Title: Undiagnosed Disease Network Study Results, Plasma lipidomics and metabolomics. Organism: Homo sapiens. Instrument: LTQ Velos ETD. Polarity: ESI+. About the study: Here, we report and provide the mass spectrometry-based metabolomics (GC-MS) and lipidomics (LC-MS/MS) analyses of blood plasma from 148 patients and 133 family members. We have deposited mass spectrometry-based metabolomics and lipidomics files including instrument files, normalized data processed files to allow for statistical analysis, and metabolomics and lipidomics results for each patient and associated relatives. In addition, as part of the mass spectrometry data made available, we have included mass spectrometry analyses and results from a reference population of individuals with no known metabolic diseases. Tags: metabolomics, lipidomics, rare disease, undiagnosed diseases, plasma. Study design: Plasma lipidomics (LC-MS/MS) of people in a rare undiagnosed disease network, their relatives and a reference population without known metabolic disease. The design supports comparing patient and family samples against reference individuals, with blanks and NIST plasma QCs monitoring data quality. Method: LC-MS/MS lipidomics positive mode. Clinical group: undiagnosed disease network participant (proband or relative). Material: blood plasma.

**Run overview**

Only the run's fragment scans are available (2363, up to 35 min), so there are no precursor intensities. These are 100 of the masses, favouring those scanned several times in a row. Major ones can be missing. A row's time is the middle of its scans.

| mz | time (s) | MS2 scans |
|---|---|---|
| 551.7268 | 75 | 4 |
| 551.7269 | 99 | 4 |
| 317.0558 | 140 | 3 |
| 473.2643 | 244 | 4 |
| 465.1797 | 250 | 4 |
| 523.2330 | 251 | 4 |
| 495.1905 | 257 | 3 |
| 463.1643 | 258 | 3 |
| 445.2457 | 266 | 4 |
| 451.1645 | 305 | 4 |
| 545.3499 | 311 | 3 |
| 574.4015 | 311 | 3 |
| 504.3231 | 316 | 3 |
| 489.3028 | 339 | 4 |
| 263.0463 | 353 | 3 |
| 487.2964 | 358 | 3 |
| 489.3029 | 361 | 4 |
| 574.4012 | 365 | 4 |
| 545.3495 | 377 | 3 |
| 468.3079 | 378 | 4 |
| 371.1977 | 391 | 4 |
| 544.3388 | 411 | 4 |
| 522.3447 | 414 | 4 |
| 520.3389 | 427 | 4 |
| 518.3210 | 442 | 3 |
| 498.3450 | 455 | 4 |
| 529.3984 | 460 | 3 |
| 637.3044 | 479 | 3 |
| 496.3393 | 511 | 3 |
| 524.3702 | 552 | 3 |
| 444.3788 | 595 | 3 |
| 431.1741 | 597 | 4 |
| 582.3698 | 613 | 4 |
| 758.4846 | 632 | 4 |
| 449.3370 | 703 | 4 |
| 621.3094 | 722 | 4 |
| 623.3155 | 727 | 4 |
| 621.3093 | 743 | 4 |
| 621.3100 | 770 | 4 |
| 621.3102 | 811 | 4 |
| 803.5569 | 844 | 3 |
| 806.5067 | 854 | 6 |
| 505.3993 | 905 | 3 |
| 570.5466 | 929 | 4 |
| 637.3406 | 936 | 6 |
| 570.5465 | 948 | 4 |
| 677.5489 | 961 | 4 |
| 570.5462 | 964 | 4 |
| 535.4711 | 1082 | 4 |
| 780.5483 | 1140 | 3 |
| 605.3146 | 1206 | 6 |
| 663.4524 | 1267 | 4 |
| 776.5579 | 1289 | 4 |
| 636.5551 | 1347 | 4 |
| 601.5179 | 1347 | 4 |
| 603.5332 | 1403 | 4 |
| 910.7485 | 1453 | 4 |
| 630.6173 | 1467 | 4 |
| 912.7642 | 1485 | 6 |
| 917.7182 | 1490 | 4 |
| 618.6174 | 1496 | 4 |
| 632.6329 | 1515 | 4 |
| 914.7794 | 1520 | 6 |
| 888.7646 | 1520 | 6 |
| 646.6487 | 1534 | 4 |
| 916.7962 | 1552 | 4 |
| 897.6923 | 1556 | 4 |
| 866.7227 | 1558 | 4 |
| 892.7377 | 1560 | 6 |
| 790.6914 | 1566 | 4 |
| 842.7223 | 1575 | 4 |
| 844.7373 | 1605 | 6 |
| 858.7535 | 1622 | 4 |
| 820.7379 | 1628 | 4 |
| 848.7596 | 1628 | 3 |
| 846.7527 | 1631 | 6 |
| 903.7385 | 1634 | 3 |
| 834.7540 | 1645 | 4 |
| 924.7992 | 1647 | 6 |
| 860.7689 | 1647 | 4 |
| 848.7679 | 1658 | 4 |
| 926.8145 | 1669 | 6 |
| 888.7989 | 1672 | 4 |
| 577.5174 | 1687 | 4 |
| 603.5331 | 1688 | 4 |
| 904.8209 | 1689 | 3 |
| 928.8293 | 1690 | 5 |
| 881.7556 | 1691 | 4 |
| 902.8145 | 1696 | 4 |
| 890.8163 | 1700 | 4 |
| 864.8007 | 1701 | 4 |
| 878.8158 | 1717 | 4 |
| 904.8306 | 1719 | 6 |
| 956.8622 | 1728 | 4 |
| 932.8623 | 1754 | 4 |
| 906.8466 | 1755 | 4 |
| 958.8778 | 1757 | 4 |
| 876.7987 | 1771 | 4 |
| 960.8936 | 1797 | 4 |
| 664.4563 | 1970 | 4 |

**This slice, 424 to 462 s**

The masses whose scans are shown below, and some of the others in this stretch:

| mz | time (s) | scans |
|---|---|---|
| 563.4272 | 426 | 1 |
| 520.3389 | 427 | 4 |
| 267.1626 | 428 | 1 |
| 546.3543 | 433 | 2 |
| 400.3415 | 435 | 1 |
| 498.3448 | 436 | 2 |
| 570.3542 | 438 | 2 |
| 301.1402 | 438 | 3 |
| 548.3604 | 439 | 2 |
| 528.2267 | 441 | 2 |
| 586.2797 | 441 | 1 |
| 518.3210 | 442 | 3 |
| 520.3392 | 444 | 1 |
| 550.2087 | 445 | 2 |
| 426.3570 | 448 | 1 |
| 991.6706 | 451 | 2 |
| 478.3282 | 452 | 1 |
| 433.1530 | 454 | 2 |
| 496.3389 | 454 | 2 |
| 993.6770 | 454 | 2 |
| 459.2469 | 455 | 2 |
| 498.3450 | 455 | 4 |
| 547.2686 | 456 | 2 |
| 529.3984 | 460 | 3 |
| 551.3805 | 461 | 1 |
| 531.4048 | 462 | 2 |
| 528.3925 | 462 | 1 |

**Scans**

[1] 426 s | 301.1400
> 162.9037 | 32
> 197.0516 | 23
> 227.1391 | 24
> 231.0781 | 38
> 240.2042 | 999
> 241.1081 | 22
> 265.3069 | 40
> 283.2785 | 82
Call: Composition C16H22NaO4+; not identified further. This ion alone may not settle the call.

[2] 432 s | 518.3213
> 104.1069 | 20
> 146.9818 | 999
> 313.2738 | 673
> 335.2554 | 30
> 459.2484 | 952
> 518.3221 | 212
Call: A weak lead: LPC 16:0, C24H50NO7P, [M+Na]+. Estimated probability 0.64.
Peak assignments:
  146.9818 C2H5NaO4P+
  313.2738 C19H37O3+
  459.2484 C21H41NaO7P+ (C3H9N lost)
  518.3221 precursor

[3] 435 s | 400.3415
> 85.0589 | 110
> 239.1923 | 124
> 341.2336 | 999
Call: Composition C23H46NO4+; not identified further. This scan alone may not settle the call. Some main peaks are unassigned, so the spectrum may be mixed.

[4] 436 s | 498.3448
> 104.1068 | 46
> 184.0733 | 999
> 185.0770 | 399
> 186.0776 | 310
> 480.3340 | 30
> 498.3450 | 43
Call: Best ion formula, uncertain: C24H51NO7P+. What was isolated is the M+2 isotope of that ion. Estimated probability 0.81.

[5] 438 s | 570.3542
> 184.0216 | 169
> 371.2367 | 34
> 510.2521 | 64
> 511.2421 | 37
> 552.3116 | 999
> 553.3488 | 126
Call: Composition C30H53NO7P+; not identified further. This scan alone may not settle the call. Some main peaks are unassigned, so the spectrum may be mixed.

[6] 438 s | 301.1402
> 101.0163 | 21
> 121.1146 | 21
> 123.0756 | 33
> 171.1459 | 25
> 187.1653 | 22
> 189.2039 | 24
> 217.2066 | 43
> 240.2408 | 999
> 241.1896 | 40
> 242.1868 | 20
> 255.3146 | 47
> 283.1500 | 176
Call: Composition C16H22NaO4+; not identified further. This ion alone may not settle the call.

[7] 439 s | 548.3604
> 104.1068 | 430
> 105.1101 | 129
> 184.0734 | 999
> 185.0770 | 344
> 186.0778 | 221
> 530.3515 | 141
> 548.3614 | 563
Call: A weak lead: LPC 20:3, C28H52NO7P, [M+H]+. What was isolated is the M+2 isotope of that ion. Estimated probability 0.56.

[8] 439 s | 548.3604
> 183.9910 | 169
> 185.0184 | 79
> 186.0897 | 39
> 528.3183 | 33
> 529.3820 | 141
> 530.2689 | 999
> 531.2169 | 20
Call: Best ion formula, uncertain: C28H53NO7P+. What was isolated is the M+2 isotope of that ion.

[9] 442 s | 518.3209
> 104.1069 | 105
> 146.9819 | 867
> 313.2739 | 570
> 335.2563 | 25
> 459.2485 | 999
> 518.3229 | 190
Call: A weak lead: LPC 16:0, C24H50NO7P, [M+Na]+. Estimated probability 0.64.
Peak assignments:
  104.1069 C5H14NO+
  146.9819 C2H5NaO4P+
  313.2739 C19H37O3+
  459.2485 C21H41NaO7P+ (C3H9N lost)
  518.3229 precursor

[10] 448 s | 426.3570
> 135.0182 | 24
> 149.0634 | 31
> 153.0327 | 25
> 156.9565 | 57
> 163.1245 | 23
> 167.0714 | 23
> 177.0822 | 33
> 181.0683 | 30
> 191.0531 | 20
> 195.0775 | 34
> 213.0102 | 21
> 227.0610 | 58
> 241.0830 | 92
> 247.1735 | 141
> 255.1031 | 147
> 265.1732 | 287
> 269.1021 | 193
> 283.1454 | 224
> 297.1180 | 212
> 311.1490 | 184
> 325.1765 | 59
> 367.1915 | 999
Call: Composition C25H48NO4+; not identified further. This scan alone may not settle the call. Some main peaks are unassigned, so the spectrum may be mixed.

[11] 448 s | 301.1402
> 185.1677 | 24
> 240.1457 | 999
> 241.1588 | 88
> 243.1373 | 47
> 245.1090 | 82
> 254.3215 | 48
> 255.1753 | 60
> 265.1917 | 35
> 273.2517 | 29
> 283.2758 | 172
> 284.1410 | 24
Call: Composition C16H22NaO4+; not identified further. This ion alone may not settle the call.

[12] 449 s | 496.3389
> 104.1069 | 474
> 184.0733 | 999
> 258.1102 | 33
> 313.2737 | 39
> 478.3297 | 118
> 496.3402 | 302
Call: LPC 16:0, C24H50NO7P, [M+H]+; lysophosphatidylcholine by its class-specific fragments. Branching and the place of the chain on the backbone are not determined.
Peak assignments:
  104.1069 C5H14NO+
  184.0733 C5H15NO4P+
  478.3297 C24H49NO6P+ (H2O lost)
  496.3402 precursor

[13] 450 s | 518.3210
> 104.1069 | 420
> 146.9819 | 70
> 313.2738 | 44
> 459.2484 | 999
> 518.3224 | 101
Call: Probably LPC 16:0, C24H50NO7P, as [M+Na]+. Estimated probability 0.73.
Peak assignments:
  104.1069 C5H14NO+
  146.9819 C2H5NaO4P+
  313.2738 C19H37O3+
  459.2484 C21H41NaO7P+ (C3H9N lost)
  518.3224 precursor

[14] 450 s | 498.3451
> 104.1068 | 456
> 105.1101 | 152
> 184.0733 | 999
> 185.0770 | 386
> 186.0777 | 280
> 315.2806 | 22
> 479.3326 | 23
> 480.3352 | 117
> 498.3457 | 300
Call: Best ion formula, uncertain: C24H51NO7P+. What was isolated is the M+2 isotope of that ion. Estimated probability 0.85.

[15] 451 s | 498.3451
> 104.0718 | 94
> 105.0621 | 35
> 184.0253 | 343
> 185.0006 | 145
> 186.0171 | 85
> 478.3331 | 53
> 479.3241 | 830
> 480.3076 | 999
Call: Best ion formula, uncertain: C24H51NO7P+. What was isolated is the M+2 isotope of that ion.

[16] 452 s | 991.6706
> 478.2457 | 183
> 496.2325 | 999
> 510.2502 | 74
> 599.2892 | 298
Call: Appears at about the same time as scan 12, and together they fit one molecule, C24H50NO7P, as [M+H]+ there and [2M+H]+ here. That would make the ion C48H101N2O14P2+.

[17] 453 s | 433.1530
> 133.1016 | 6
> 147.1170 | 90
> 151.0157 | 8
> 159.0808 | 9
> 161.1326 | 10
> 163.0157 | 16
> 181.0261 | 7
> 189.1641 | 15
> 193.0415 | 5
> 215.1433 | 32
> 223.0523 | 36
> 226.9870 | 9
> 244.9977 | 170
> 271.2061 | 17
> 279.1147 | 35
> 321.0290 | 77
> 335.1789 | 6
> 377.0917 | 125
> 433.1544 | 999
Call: Precursor loses C4H8 to 377.0917. Low-mass fragments fit 161.1326 C12H17+, 147.1170 C11H15+. Tentative formulas, best first: C24H27NaO4P+ 0.30.

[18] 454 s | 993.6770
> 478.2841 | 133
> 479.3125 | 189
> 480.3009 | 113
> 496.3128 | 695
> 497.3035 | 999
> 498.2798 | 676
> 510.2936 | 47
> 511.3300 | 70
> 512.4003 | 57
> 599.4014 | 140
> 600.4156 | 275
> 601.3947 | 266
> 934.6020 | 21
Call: Best ion formula, uncertain: C48H101N2O14P2+. What was isolated is the M+2 isotope of that ion. Estimated probability 0.75.

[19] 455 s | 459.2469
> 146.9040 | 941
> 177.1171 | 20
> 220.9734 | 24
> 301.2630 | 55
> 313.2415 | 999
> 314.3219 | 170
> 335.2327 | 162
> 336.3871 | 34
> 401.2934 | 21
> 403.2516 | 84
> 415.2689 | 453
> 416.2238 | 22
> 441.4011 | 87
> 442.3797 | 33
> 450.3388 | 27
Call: Best ion formula, uncertain: C21H41NaO7P+. This scan alone may not settle the call.

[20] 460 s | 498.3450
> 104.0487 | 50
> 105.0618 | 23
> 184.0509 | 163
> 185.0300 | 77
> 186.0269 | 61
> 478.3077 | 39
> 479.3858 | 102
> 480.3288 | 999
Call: Best ion formula, uncertain: C24H51NO7P+. What was isolated is the M+2 isotope of that ion.

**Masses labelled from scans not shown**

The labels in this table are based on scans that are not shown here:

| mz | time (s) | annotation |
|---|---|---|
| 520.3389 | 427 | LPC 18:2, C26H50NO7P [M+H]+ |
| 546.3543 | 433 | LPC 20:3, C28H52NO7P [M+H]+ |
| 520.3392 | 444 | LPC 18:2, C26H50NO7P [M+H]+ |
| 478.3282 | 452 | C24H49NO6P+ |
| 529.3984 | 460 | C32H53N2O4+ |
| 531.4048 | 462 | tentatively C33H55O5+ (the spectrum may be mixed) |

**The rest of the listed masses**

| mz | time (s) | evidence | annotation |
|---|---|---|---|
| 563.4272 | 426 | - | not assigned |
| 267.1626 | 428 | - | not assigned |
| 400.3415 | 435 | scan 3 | probably C23H46NO4+ (the spectrum may be mixed) |
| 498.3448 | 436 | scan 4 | perhaps an isotope peak of C24H51NO7P+ |
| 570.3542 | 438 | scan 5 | probably C30H53NO7P+ (the spectrum may be mixed) |
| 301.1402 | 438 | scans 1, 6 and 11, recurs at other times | probably C16H22NaO4+ (perhaps background, or a peak's tail) |
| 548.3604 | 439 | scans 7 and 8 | perhaps an isotope peak of C28H53NO7P+ |
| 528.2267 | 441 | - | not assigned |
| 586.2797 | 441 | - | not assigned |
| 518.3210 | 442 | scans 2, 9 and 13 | likely LPC 16:0, C24H50NO7P [M+Na]+ |
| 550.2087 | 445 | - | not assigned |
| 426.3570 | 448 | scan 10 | probably C25H48NO4+ (the spectrum may be mixed) |
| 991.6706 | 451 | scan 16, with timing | probably [2M+H]+ of the molecule that gives 496.3389 (LPC 16:0) |
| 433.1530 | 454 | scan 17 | not assigned |
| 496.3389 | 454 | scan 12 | LPC 16:0, C24H50NO7P [M+H]+ |
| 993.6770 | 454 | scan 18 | perhaps an isotope peak of C48H101N2O14P2+ |
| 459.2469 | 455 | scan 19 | tentatively C21H41NaO7P+ |
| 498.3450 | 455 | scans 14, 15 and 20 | perhaps an isotope peak of C24H51NO7P+ |
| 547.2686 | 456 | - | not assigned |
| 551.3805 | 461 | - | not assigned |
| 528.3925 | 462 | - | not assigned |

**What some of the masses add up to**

- At 454 s, 2 masses probably come from one molecule, LPC 16:0 (C24H50NO7P): 496.3389 [M+H]+ and 991.6706 [2M+H]+.